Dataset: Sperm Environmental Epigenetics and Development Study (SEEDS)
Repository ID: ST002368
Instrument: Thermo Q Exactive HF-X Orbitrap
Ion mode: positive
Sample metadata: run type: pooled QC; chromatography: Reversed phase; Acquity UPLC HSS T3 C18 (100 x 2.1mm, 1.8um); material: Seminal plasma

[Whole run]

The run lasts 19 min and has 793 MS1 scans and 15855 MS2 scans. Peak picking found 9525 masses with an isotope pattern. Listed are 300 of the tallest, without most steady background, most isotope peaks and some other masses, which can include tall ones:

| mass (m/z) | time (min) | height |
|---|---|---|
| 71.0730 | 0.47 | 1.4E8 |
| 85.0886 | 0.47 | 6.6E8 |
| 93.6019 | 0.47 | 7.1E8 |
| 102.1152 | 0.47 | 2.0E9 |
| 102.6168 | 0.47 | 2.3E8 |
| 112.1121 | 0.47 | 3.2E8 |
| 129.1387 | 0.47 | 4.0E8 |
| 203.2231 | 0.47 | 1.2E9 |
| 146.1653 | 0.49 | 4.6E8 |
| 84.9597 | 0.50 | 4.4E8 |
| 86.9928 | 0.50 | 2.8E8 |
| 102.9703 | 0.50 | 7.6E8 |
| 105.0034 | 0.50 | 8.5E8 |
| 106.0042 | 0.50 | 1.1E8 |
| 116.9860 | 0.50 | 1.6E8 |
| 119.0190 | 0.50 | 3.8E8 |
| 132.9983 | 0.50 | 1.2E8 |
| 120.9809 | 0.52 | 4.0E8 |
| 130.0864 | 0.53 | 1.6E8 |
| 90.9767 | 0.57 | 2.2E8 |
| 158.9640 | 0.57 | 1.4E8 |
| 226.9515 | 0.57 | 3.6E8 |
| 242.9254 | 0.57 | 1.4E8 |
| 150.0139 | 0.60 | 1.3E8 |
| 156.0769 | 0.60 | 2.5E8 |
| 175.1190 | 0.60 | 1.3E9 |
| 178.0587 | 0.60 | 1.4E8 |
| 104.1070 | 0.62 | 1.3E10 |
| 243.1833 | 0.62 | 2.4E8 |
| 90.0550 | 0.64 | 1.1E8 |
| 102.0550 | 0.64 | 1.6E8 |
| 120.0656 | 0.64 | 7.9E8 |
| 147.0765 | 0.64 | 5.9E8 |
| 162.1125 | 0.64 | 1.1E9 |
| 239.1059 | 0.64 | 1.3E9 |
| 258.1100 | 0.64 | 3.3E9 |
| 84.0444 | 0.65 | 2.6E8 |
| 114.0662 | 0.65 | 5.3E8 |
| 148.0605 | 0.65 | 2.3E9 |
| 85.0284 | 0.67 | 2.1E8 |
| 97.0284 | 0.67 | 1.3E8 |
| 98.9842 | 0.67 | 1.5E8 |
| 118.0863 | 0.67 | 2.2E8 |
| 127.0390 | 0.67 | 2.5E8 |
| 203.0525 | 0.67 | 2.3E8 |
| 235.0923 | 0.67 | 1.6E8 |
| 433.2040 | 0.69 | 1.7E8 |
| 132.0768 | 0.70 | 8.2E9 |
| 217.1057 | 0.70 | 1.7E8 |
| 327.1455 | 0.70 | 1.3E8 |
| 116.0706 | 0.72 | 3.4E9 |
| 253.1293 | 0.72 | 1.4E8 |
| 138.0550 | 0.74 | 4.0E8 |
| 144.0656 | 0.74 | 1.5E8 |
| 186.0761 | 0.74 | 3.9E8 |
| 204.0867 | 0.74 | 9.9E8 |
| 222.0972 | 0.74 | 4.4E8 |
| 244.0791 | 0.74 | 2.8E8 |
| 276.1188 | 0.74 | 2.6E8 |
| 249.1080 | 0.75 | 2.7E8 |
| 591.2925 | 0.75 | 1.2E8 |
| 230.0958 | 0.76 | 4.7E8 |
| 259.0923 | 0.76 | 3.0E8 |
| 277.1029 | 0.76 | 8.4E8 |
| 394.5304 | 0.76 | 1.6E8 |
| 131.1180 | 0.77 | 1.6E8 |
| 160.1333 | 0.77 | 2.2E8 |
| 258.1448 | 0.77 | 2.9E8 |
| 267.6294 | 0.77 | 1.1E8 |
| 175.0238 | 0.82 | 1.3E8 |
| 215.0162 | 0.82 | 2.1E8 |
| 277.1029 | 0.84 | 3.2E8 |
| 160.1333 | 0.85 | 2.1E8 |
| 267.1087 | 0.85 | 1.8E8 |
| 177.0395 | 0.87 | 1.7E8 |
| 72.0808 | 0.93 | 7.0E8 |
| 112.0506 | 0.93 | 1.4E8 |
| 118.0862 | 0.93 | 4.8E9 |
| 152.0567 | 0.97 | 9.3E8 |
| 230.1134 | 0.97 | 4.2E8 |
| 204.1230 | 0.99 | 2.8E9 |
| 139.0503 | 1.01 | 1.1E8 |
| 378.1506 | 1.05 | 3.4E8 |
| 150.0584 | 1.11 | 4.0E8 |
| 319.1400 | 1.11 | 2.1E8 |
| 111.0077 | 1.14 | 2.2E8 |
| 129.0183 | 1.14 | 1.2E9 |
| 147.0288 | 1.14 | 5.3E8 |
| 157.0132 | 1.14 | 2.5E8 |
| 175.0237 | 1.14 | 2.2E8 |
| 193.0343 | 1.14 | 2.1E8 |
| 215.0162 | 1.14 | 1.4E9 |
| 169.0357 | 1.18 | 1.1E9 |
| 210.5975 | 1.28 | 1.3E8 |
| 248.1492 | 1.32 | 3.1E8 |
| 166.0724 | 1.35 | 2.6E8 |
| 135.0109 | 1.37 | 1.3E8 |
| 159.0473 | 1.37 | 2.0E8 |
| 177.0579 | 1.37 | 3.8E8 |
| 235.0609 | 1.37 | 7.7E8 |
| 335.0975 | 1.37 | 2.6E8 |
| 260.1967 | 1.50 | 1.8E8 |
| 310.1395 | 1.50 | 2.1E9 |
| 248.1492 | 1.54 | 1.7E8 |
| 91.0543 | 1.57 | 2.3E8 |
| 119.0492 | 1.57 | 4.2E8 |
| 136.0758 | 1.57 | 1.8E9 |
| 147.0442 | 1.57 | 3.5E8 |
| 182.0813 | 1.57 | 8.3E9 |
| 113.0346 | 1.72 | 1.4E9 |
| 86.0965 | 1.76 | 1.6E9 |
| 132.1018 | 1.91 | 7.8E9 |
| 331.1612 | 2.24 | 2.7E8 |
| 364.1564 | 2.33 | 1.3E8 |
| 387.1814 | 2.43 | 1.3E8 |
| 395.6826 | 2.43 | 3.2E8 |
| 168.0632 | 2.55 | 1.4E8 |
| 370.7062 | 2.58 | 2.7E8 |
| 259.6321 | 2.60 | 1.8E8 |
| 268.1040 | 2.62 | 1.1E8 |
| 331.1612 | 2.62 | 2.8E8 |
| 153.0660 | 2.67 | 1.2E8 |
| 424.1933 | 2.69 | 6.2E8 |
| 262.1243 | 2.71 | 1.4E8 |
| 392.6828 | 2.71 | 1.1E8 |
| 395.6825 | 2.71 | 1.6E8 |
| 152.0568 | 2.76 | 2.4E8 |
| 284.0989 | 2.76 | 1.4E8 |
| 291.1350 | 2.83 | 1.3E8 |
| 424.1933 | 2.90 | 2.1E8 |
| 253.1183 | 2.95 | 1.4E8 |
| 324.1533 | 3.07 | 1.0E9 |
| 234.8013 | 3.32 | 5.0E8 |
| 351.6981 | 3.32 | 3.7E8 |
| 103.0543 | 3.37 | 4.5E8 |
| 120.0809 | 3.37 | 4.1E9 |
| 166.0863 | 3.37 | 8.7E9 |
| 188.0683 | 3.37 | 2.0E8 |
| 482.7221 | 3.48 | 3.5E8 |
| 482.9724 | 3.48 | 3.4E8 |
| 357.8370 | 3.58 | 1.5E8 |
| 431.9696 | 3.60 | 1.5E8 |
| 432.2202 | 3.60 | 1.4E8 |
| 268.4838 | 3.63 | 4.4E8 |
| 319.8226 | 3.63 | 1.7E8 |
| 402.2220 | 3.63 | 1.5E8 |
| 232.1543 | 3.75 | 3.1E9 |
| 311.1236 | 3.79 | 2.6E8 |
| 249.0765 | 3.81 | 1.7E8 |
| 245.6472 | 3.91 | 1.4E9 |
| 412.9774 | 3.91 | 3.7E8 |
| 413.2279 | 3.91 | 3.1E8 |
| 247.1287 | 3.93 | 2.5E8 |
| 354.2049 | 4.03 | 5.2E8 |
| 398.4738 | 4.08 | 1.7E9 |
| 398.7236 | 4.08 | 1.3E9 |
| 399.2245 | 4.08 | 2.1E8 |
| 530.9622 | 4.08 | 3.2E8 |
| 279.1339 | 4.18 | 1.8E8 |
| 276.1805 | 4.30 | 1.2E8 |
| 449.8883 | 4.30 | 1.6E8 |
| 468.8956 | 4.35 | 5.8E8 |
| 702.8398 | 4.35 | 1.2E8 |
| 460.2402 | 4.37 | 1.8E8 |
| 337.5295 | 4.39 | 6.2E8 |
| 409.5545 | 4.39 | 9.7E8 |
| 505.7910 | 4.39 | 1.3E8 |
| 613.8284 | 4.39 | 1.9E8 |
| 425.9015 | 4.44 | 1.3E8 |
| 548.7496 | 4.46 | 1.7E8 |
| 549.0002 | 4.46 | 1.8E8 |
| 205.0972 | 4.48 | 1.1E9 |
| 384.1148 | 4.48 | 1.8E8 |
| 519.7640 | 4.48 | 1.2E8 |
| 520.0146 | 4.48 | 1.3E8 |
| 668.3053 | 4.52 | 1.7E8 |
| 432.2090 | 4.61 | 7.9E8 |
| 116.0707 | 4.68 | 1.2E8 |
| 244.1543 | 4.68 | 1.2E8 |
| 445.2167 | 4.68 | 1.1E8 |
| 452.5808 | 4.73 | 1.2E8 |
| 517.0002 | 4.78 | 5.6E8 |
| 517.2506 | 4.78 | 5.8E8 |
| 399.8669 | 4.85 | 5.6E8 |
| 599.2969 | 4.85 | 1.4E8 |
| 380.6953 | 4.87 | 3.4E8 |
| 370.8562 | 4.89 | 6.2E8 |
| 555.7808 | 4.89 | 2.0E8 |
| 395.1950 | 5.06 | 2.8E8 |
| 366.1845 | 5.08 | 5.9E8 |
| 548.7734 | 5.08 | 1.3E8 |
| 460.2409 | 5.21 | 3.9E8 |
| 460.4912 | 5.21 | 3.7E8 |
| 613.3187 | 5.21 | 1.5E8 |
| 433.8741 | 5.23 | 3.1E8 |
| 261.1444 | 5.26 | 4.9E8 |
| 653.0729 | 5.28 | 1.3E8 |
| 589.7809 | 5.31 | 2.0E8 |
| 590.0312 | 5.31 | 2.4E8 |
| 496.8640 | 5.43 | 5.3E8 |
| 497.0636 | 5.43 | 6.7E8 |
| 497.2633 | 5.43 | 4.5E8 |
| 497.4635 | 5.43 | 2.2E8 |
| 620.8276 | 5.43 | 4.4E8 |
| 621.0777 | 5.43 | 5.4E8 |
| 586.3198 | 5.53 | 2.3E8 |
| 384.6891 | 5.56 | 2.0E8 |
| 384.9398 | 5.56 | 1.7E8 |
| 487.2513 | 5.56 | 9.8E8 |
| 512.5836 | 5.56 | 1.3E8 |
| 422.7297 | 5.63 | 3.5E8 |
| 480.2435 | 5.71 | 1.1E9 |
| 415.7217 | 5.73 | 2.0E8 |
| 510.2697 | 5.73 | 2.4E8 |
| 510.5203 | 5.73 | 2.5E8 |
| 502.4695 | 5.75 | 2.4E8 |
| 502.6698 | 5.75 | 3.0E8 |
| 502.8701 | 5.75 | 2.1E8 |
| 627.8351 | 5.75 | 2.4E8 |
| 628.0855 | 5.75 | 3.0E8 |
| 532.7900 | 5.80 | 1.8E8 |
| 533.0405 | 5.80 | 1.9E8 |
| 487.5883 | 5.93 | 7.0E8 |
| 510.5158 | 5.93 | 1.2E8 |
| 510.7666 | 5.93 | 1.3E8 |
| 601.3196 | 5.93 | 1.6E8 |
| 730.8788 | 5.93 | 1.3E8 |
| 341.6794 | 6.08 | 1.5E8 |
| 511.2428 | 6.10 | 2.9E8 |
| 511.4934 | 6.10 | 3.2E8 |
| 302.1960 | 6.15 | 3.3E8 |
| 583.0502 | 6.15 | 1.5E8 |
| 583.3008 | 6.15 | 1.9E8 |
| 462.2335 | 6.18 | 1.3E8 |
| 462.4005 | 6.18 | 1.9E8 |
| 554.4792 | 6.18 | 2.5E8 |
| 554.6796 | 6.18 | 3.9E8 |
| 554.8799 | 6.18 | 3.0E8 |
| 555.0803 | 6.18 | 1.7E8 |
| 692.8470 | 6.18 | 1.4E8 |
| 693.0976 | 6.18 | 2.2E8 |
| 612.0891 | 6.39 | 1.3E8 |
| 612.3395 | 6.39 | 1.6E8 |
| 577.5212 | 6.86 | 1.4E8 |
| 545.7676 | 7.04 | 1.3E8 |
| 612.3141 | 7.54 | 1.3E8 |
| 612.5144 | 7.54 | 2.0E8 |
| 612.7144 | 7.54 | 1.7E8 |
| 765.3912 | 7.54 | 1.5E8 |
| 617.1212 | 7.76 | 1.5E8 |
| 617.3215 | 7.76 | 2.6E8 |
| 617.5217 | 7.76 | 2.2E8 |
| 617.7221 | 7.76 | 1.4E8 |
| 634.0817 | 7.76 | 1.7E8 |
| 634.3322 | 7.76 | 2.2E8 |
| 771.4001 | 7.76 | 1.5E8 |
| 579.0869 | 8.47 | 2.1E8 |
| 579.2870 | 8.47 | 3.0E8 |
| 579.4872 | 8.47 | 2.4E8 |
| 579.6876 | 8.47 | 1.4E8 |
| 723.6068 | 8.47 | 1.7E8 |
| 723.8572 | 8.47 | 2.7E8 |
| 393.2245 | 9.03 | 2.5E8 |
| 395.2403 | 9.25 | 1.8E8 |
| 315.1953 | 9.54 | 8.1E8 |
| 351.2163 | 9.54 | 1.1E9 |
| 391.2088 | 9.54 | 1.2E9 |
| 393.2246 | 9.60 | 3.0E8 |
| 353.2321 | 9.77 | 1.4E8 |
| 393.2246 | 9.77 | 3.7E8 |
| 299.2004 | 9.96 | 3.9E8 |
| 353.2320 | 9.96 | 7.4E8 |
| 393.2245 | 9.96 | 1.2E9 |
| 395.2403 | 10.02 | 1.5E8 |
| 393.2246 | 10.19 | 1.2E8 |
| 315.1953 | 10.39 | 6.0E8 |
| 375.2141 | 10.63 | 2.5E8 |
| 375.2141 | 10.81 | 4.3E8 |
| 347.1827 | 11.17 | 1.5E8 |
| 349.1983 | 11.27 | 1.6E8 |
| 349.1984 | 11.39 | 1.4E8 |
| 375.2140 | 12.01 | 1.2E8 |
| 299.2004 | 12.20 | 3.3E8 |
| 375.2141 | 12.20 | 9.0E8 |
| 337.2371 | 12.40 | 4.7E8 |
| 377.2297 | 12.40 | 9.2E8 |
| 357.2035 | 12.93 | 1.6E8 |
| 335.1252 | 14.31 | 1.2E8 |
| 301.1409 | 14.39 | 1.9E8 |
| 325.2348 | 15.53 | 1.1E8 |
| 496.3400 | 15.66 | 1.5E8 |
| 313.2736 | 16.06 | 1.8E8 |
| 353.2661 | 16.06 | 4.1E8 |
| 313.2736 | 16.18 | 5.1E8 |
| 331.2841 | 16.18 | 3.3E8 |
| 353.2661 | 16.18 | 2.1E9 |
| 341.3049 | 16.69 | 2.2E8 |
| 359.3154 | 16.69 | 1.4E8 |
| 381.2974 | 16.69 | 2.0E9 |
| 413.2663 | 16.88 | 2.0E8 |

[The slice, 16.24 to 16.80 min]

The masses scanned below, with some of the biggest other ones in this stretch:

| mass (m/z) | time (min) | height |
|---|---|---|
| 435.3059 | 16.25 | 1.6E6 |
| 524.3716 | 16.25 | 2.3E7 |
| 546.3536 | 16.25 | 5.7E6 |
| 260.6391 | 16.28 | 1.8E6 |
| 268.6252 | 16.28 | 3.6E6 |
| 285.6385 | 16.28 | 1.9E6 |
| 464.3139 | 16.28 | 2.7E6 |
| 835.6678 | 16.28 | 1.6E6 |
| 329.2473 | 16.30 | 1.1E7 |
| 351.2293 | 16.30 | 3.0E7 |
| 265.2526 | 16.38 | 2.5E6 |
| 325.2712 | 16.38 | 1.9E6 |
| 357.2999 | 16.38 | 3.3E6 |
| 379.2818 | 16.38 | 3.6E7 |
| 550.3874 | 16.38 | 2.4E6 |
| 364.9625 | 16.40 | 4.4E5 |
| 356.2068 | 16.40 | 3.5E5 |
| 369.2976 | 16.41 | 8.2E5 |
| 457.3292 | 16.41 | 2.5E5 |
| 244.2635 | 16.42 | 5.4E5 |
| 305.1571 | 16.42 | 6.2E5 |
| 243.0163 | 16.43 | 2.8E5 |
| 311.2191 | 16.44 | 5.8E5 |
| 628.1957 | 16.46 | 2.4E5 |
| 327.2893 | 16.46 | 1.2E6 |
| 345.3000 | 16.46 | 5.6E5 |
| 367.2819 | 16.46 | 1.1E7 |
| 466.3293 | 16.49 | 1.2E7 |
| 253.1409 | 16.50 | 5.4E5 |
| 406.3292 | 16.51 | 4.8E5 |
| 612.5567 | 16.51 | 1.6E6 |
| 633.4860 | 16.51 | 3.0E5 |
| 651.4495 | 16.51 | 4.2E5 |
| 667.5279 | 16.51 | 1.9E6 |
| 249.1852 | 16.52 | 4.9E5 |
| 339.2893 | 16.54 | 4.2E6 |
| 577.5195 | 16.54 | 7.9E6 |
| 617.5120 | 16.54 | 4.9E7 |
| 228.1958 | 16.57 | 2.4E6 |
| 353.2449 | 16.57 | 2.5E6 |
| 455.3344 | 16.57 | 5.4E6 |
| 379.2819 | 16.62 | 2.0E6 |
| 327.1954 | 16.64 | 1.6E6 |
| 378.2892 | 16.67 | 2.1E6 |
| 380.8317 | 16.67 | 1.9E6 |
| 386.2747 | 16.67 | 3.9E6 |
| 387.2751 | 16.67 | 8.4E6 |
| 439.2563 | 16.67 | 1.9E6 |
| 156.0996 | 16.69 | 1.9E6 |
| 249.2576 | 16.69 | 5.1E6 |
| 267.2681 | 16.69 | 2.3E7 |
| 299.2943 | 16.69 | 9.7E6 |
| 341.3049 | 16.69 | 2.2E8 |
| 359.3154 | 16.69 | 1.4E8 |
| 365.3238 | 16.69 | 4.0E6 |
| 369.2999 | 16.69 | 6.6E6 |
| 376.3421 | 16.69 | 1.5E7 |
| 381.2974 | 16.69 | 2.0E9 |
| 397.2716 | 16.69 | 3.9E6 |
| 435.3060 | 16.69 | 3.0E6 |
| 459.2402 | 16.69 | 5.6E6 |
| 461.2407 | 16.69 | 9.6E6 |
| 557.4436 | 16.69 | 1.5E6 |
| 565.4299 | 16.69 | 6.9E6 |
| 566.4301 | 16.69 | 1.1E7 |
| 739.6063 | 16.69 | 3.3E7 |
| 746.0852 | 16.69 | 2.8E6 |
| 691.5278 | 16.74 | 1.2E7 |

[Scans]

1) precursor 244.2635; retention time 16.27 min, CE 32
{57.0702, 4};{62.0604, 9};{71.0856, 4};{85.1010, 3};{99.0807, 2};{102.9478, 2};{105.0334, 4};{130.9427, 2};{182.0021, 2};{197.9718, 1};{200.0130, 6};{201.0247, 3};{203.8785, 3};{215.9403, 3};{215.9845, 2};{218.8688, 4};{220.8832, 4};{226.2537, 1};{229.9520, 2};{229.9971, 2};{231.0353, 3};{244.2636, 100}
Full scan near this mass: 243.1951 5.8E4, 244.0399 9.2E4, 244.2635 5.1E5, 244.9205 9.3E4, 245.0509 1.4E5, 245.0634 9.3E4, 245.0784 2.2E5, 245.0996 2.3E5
Likely formula C15H33NO ([M+H]+, ion C15H34NO+).

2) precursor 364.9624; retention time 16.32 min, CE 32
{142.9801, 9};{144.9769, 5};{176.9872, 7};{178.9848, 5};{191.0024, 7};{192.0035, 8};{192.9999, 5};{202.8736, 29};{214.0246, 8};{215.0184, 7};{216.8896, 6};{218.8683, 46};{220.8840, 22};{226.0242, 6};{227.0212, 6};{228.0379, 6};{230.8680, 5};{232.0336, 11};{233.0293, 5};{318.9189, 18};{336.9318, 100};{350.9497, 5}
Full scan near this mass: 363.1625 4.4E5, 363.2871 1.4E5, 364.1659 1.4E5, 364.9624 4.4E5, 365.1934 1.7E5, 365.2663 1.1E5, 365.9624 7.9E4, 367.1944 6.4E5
Reads as inorganic or metal-containing ion. This scan alone may not settle the call.

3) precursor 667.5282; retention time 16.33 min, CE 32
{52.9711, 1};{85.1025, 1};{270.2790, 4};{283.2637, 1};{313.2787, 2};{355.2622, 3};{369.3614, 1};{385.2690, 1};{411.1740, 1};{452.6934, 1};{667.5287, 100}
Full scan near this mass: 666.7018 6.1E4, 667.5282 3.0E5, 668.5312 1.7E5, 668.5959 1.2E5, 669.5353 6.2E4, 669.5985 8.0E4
The ion is C41H72NaO5+. This scan alone may not settle the call.

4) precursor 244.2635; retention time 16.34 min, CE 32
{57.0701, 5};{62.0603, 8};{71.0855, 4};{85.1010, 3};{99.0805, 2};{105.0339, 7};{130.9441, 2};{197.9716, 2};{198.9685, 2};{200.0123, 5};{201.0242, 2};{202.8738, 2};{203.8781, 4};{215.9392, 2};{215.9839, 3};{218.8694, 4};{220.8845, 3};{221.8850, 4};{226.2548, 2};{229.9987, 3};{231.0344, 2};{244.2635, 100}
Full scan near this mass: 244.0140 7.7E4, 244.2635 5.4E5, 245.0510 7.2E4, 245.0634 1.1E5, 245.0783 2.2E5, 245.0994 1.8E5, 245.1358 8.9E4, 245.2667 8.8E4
Likely formula C15H33NO ([M+H]+, ion C15H34NO+).

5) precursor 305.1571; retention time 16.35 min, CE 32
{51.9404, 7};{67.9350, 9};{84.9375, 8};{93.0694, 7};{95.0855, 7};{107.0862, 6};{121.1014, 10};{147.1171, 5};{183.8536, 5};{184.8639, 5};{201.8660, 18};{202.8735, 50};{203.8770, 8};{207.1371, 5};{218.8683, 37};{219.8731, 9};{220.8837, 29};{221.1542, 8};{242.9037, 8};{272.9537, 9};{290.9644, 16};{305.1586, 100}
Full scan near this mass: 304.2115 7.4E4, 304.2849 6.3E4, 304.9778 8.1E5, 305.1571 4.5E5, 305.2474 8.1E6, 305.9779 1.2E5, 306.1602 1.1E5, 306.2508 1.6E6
Low-mass fragments fit 147.1171 C11H15+, 121.1014 C9H13+, 107.0862 C8H11+, 95.0855 C7H11+, 93.0694 C7H9+. Formula: undetermined. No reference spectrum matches. The spectrum may be mixed.

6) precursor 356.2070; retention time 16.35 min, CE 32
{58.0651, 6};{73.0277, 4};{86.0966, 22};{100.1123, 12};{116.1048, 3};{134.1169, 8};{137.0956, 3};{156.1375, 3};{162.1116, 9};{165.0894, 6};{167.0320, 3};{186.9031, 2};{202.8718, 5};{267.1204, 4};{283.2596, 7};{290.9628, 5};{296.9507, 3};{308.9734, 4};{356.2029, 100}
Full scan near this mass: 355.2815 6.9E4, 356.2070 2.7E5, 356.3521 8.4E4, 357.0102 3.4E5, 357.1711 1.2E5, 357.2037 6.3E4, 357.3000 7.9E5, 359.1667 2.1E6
Low-mass fragments fit 100.1123 C6H14N+, 86.0966 C5H12N+, 58.0651 C3H8N+. Formula: undetermined. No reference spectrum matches.

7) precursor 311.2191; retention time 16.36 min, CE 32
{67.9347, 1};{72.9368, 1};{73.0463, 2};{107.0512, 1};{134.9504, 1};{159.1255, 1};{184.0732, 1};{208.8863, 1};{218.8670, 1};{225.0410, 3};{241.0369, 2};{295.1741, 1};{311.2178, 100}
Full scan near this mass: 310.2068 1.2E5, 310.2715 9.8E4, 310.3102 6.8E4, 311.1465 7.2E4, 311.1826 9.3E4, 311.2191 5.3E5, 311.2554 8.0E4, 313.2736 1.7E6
Probably not a sample metabolite as such: magnesium adduct ion, MgC18H32ONa+. This scan alone may not settle the call.

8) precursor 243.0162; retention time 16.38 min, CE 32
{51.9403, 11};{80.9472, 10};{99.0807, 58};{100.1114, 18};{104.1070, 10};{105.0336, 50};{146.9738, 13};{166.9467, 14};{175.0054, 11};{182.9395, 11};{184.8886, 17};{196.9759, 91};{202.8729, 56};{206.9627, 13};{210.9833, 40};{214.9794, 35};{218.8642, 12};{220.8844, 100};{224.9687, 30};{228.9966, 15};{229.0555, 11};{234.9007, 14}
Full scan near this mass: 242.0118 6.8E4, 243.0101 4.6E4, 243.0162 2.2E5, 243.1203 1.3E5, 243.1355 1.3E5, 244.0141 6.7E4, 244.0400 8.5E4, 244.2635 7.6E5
Reads as inorganic or metal-containing ion. The spectrum may be mixed.

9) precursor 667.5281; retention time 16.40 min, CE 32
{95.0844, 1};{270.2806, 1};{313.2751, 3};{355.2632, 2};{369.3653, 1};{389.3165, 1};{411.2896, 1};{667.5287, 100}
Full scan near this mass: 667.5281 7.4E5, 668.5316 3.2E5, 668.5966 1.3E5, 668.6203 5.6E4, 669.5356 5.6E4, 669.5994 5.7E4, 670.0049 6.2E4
Likely formula C41H72O5 ([M+Na]+, ion C41H72NaO5+). Likely class: Glycerolipids. This scan alone may not settle the call.
Annotated peaks: m/z 667.5287 C41H72NaO5+ (precursor) | m/z 355.2632 C24H35O2+ | m/z 313.2751 C19H37O3+

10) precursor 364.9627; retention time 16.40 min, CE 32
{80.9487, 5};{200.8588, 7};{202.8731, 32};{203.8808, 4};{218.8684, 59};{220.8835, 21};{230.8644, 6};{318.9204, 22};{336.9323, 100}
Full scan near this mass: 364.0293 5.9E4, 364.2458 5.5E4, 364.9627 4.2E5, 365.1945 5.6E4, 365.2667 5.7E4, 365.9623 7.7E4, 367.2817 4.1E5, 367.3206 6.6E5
Reads as inorganic or metal-containing ion.

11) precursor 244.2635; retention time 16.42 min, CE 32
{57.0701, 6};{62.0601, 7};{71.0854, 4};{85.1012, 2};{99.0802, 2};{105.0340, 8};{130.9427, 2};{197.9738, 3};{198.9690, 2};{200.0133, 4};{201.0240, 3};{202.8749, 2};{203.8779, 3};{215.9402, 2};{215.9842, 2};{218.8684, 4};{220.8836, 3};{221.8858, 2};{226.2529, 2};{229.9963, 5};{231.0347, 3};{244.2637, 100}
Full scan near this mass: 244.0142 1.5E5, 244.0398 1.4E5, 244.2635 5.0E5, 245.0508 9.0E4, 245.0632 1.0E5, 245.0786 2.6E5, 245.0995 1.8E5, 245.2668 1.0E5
Likely formula C15H33NO ([M+H]+, ion C15H34NO+).

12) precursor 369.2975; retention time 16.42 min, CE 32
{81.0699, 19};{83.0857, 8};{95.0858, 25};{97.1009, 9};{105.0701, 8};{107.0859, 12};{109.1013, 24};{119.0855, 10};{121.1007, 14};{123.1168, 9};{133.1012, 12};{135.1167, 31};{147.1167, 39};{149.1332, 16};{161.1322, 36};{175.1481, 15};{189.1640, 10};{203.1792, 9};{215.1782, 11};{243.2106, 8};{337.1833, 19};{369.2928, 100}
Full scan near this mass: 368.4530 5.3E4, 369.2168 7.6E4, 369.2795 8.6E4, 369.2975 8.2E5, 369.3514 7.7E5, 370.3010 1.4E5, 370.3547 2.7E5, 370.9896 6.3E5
Low-mass fragments fit 161.1322 C12H17+, 147.1167 C11H15+, 135.1167 C10H15+, 133.1012 C10H13+, 123.1168 C9H15+, 121.1007 C9H13+, 119.0855 C9H11+, 109.1013 C8H13+, 107.0859 C8H11+, 105.0701 C8H9+, 97.1009 C7H13+, 95.0858 C7H11+, 83.0857 C6H11+, 81.0699 C6H9+. Tentative formulas, best first: C20H42NaO4+, score 0.19. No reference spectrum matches. The spectrum may be mixed.

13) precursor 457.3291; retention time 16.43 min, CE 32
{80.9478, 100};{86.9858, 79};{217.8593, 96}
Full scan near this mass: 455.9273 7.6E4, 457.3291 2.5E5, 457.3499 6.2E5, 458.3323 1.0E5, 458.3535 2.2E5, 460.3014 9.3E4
The ion is C27H46NaO4+. This ion alone may not settle the call. The spectrum may be mixed.

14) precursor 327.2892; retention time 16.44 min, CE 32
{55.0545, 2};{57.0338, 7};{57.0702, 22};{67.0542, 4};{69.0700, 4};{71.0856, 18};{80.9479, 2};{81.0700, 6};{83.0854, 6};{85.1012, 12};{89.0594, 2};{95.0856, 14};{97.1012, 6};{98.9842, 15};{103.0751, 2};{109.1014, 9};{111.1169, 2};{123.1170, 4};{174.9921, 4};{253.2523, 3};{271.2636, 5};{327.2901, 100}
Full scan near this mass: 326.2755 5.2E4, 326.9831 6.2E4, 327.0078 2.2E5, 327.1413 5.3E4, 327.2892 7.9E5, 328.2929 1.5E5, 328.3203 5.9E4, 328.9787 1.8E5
Tentatively the lipid MG 17:0 (C20H40O4, [M+H-H2O]+).
Annotated peaks: m/z 327.2901 C20H39O3+ (precursor) | m/z 271.2636 C17H35O2+ (loss of C3H4O) | m/z 253.2523 C17H33O+ (loss of C3H6O2) | m/z 123.1170 C9H15+ | m/z 111.1169 C8H15+ | m/z 109.1014 C8H13+ | m/z 103.0751 C5H11O2+ | m/z 97.1012 C7H13+ | m/z 95.0856 C7H11+ | m/z 85.1012 C6H13+ | m/z 83.0854 C6H11+ | m/z 81.0700 C6H9+ | m/z 71.0856 C5H11+ | m/z 69.0700 C5H9+ | m/z 67.0542 C5H7+ | m/z 57.0702 C4H9+ | m/z 57.0338 C3H5O+ | m/z 55.0545 C4H7+

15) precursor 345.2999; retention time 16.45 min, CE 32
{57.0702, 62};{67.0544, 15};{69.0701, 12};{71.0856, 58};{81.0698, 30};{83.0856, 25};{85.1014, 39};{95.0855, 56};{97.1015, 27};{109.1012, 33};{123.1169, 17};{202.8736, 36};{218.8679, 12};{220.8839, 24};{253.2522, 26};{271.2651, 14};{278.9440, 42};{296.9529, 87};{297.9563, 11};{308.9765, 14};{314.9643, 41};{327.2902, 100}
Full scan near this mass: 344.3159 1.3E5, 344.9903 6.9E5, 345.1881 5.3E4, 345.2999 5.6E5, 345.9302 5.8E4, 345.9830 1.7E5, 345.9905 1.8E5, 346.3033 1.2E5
Appears at about the same time as scan 14, and together they fit one molecule, C20H40O4, as [M+H-H2O]+ there and [M+H]+ here. Likely the lipid MG 17:0 (C20H40O4, [M+H]+). The spectrum may be mixed.
Annotated peaks: m/z 327.2902 C20H39O3+ (loss of H2O) | m/z 253.2522 C17H33O+ (loss of C3H8O3) | m/z 123.1169 C9H15+ | m/z 109.1012 C8H13+ | m/z 97.1015 C7H13+ | m/z 95.0855 C7H11+ | m/z 85.1014 C6H13+ | m/z 83.0856 C6H11+ | m/z 81.0698 C6H9+ | m/z 71.0856 C5H11+ | m/z 69.0701 C5H9+ | m/z 67.0544 C5H7+ | m/z 57.0702 C4H9+

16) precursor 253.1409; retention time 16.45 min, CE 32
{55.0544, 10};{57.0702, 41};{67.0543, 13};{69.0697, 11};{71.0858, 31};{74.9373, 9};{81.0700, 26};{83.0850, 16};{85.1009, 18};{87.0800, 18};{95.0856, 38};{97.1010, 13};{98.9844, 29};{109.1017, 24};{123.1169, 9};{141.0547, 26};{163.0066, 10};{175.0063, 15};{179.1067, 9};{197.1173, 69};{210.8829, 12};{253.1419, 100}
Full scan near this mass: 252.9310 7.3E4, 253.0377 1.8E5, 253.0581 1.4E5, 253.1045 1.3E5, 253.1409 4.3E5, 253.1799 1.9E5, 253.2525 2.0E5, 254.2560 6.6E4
Best ion formula, uncertain: C12H22NaO4+. The call may need more than this one scan. The spectrum may be mixed.
Annotated peaks: m/z 253.1419 C12H22NaO4+ (precursor) | m/z 197.1173 C11H17O3+ | m/z 179.1067 C11H15O2+ | m/z 141.0547 C7H9O3+ | m/z 123.1169 C9H15+ | m/z 109.1017 C8H13+ | m/z 97.1010 C7H13+ | m/z 95.0856 C7H11+ | m/z 87.0800 C5H11O+ | m/z 85.1009 C6H13+ | m/z 83.0850 C6H11+ | m/z 81.0700 C6H9+ | m/z 71.0858 C5H11+ | m/z 69.0697 C5H9+ | m/z 67.0543 C5H7+ | m/z 57.0702 C4H9+ | m/z 55.0544 C4H7+

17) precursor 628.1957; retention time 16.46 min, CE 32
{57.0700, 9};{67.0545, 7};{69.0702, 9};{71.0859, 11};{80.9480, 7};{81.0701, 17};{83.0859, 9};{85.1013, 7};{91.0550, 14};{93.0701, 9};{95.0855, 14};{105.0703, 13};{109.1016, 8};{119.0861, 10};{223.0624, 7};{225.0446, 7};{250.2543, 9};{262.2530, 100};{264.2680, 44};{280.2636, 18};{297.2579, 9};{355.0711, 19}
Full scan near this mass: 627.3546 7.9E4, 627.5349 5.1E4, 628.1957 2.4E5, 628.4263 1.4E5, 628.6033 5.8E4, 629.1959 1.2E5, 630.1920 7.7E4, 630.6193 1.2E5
Low-mass fragments fit 119.0861 C9H11+, 109.1016 C8H13+, 105.0703 C8H9+, 95.0855 C7H11+, 93.0701 C7H9+, 85.1013 C6H13+, 83.0859 C6H11+, 81.0701 C6H9+, 71.0859 C5H11+, 69.0702 C5H9+, 67.0545 C5H7+, 57.0700 C4H9+. Formula: undetermined. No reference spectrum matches. The spectrum may be mixed.

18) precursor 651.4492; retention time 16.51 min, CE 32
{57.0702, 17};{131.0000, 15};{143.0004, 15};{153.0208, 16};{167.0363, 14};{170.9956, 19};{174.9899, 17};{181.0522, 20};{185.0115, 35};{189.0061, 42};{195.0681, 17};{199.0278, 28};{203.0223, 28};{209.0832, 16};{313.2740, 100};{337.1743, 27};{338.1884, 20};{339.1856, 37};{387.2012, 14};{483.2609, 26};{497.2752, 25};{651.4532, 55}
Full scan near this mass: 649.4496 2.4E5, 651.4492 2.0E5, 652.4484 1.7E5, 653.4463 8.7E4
Low-mass fragments fit 57.0702 C4H9+. Formula: undetermined. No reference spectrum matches.

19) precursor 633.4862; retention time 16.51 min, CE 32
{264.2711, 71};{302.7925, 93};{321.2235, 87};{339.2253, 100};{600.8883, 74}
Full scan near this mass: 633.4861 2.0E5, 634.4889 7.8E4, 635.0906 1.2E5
The ion is C37H70KO5+. This ion alone may not settle the call.

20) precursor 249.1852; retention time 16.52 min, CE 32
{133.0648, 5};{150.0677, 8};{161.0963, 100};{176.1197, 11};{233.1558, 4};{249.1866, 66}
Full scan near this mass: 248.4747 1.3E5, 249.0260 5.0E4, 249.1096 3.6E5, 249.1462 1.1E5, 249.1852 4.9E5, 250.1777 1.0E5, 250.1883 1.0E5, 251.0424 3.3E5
Tentative formulas, best first: C16H25O2+, score 0.92. If C16H25O2+: assigned product ions: 161.0963 C11H13O+, 133.0648 C9H9O+. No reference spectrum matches. The spectrum may be mixed.

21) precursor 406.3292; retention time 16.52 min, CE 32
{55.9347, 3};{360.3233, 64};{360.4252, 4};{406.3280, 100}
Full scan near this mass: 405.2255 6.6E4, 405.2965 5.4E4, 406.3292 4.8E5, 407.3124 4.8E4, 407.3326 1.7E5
Best ion formula, uncertain: C23H45NNaO3+. This scan alone may not settle the call.
Candidates for C23H45NO3 [M+Na]+, with the chance of each: 11-(dodecanoylamino)undecanoic acid, CCCCCCCCCCCC(=O)NCCCCCCCCCCC(=O)O, p=13% | 12-(undecanoylamino)dodecanoic acid, CCCCCCCCCCC(=O)NCCCCCCCCCCCC(=O)O, p=3% | 16-(heptylamino)-16-oxohexadecanoic acid, CCCCCCCNC(=O)CCCCCCCCCCCCCCC(=O)O, p=3% | other, p=81%
Annotated peaks: m/z 406.3280 C23H45NNaO3+ (precursor) | m/z 360.3233 C22H43NNaO+ (loss of CH2O2)

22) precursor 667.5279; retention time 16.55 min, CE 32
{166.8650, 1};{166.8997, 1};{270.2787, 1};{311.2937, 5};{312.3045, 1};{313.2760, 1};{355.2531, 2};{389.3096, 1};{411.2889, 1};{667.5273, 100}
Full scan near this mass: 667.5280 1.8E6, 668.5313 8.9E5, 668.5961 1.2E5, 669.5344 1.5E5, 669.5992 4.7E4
The ion is C41H72NaO5+. This scan alone may not settle the call.

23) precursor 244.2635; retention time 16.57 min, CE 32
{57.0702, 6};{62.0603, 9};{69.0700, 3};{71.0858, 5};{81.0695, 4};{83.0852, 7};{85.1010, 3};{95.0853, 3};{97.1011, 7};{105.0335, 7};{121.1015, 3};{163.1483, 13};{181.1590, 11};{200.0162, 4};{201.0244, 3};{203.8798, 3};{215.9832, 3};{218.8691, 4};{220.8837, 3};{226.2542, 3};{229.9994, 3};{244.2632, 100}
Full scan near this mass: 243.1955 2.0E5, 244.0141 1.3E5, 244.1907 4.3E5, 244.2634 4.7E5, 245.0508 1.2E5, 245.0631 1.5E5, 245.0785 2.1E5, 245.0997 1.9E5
Likely formula C15H33NO ([M+H]+, ion C15H34NO+). The spectrum may be mixed.

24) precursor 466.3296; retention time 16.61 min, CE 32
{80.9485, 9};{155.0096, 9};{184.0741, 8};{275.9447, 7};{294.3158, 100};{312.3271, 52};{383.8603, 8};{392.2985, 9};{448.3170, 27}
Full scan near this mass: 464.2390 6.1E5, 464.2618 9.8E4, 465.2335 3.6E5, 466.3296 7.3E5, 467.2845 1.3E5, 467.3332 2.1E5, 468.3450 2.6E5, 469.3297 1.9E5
Likely formula C23H48NO6P ([M+H]+, ion C23H49NO6P+). Likely class: Glycerophospholipids.
Annotated peaks: m/z 312.3271 C20H42NO+ | m/z 294.3158 C20H40N+ | m/z 184.0741 C5H15NO4P+ | m/z 155.0096 C3H8O5P+

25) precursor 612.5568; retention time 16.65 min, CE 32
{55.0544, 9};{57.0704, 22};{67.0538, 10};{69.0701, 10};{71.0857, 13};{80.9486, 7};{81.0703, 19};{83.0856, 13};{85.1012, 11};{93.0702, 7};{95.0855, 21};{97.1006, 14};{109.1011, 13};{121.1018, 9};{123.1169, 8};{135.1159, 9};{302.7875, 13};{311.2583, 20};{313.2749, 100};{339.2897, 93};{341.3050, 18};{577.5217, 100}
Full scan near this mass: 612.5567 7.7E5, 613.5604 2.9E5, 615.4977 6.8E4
Appears at about the same time as scan 19, and together they fit one molecule, C37H70O5, as [M+K]+ there and [M+NH4]+ here. DG 16:0_18:1, C37H70O5, [M+NH4]+; diacylglycerol by its class-specific fragments.
Annotated peaks: m/z 577.5217 C37H69O4+ (loss of H2O + NH3) | m/z 341.3050 C21H41O3+ | m/z 339.2897 C21H39O3+ | m/z 313.2749 C19H37O3+ | m/z 311.2583 C19H35O3+ | m/z 123.1169 C9H15+ | m/z 121.1018 C9H13+ | m/z 109.1011 C8H13+ | m/z 97.1006 C7H13+ | m/z 95.0855 C7H11+ | m/z 93.0702 C7H9+ | m/z 85.1012 C6H13+ | m/z 83.0856 C6H11+ | m/z 81.0703 C6H9+ | m/z 71.0857 C5H11+ | m/z 69.0701 C5H9+ | m/z 67.0538 C5H7+ | m/z 57.0704 C4H9+ | m/z 55.0544 C4H7+

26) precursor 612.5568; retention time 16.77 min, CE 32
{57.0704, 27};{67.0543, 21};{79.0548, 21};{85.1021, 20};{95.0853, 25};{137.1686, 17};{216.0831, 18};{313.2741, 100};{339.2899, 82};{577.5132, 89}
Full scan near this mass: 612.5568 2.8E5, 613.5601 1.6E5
This mass peaks at the same time as that of scan 19, and the two masses fit one molecule, C37H70O5, as [M+K]+ there and [M+NH4]+ here. That would make the ion C37H74NO5+.
Annotated peaks: m/z 339.2899 C21H39O3+ | m/z 313.2741 C19H37O3+ | m/z 95.0853 C7H11+ | m/z 85.1021 C6H13+ | m/z 79.0548 C6H7+ | m/z 67.0543 C5H7+ | m/z 57.0704 C4H9+

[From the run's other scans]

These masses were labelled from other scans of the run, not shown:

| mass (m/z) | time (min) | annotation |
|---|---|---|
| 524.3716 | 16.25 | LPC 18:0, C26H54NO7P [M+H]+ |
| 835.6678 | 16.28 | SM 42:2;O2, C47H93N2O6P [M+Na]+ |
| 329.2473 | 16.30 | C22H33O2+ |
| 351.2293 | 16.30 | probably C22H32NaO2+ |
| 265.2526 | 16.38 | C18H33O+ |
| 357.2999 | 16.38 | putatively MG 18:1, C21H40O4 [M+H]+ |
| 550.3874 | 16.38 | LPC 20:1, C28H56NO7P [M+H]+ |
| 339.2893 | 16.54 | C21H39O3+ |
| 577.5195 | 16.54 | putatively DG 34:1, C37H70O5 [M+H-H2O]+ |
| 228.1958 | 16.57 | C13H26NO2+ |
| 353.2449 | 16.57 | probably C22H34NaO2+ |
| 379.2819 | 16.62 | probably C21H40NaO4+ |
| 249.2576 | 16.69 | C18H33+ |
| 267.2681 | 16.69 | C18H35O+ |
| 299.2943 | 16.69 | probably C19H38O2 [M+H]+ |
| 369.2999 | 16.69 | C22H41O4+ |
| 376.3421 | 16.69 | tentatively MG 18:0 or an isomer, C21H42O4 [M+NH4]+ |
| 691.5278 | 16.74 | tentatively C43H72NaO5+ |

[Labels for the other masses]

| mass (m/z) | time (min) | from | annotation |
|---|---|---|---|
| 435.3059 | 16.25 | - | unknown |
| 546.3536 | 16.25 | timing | probably [M+Na]+ of the molecule that gives 524.3716 (LPC 18:0) |
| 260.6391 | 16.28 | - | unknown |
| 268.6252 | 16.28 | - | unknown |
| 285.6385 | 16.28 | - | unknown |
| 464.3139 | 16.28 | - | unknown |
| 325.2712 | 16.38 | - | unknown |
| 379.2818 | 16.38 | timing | probably [M+Na]+ of the molecule that gives 357.2999 (putatively MG 18:1) |
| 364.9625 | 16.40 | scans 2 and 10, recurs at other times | probably an inorganic or metal-containing ion (perhaps background, or a peak's tail) |
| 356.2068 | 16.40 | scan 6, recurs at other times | unknown (perhaps background, or a peak's tail) |
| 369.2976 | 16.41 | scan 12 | unknown |
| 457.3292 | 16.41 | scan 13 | probably C27H46NaO4+ (the spectrum may be mixed) |
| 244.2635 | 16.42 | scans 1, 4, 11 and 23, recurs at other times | probably C15H33NO [M+H]+ (perhaps background, or a peak's tail) |
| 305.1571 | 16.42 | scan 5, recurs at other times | unknown (perhaps background, or a peak's tail) |
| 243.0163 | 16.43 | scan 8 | probably an inorganic or metal-containing ion |
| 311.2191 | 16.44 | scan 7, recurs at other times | probably a magnesium adduct ion (perhaps background, or a peak's tail) |
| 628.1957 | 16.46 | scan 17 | unknown |
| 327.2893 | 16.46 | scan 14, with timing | probably [M+H-H2O]+ of the molecule that gives 345.3000 (likely MG 17:0) |
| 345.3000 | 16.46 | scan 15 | likely MG 17:0, C20H40O4 [M+H]+ (the spectrum may be mixed) |
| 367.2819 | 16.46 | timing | probably [M+Na]+ of the molecule that gives 345.3000 (likely MG 17:0) |
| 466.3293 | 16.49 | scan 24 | probably C23H48NO6P [M+H]+ |
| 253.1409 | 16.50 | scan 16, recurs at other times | tentatively C12H22NaO4+ (the spectrum may be mixed) (perhaps background, or a peak's tail) |
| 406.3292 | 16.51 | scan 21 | tentatively C23H45NNaO3+ |
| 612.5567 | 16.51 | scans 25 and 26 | DG 16:0_18:1, C37H70O5 [M+NH4]+ |
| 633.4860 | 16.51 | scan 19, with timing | probably [M+K]+ of the molecule that gives 612.5567 (DG 16:0_18:1) |
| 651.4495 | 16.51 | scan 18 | unknown |
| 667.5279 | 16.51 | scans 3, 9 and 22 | probably C41H72O5 [M+Na]+ |
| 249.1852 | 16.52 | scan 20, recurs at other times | unknown (perhaps background, or a peak's tail) |
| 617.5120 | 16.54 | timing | probably [M+Na]+ of the molecule that gives 612.5567 (DG 16:0_18:1) |
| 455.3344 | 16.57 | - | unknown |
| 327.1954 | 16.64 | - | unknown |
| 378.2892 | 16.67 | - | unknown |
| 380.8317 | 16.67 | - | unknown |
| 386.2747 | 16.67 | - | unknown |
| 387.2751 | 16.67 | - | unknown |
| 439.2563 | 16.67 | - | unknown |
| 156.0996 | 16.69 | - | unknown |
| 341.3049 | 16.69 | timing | probably [M+H-H2O]+ of the molecule that gives 376.3421 (tentatively MG 18:0 or an isomer) |
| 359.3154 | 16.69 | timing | probably [M+H]+ of the molecule that gives 376.3421 (tentatively MG 18:0 or an isomer) |
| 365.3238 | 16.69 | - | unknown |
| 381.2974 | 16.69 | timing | probably [M+Na]+ of the molecule that gives 376.3421 (tentatively MG 18:0 or an isomer) |
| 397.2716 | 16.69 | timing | probably [M+K]+ of the molecule that gives 376.3421 (tentatively MG 18:0 or an isomer) |
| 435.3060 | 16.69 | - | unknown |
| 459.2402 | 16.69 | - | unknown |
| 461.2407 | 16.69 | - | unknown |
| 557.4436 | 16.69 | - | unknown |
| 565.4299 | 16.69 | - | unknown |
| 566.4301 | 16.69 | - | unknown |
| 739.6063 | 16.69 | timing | probably [2M+Na]+ of the molecule that gives 376.3421 (tentatively MG 18:0 or an isomer) |
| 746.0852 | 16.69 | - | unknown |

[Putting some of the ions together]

- At 16.25 min, 2 masses probably come from one molecule, LPC 18:0 (C26H54NO7P): 524.3716 [M+H]+ and 546.3536 [M+Na]+.
- At 16.38 min, 2 masses probably come from one molecule, putatively MG 18:1 (C21H40O4): 357.2999 [M+H]+ and 379.2818 [M+Na]+.
- At 16.46 min, 3 masses probably come from one molecule, likely MG 17:0 (C20H40O4): 345.3000 [M+H]+, 367.2819 [M+Na]+ and 327.2893 [M+H-H2O]+.
- At 16.51 min, 3 masses probably come from one molecule, DG 16:0_18:1 (C37H70O5): 612.5567 [M+NH4]+, 617.5120 [M+Na]+ and 633.4860 [M+K]+.
- At 16.69 min, 6 masses probably come from one molecule, tentatively MG 18:0 or an isomer (C21H42O4): 376.3421 [M+NH4]+, 359.3154 [M+H]+, 381.2974 [M+Na]+, 397.2716 [M+K]+, 341.3049 [M+H-H2O]+ and 739.6063 [2M+Na]+.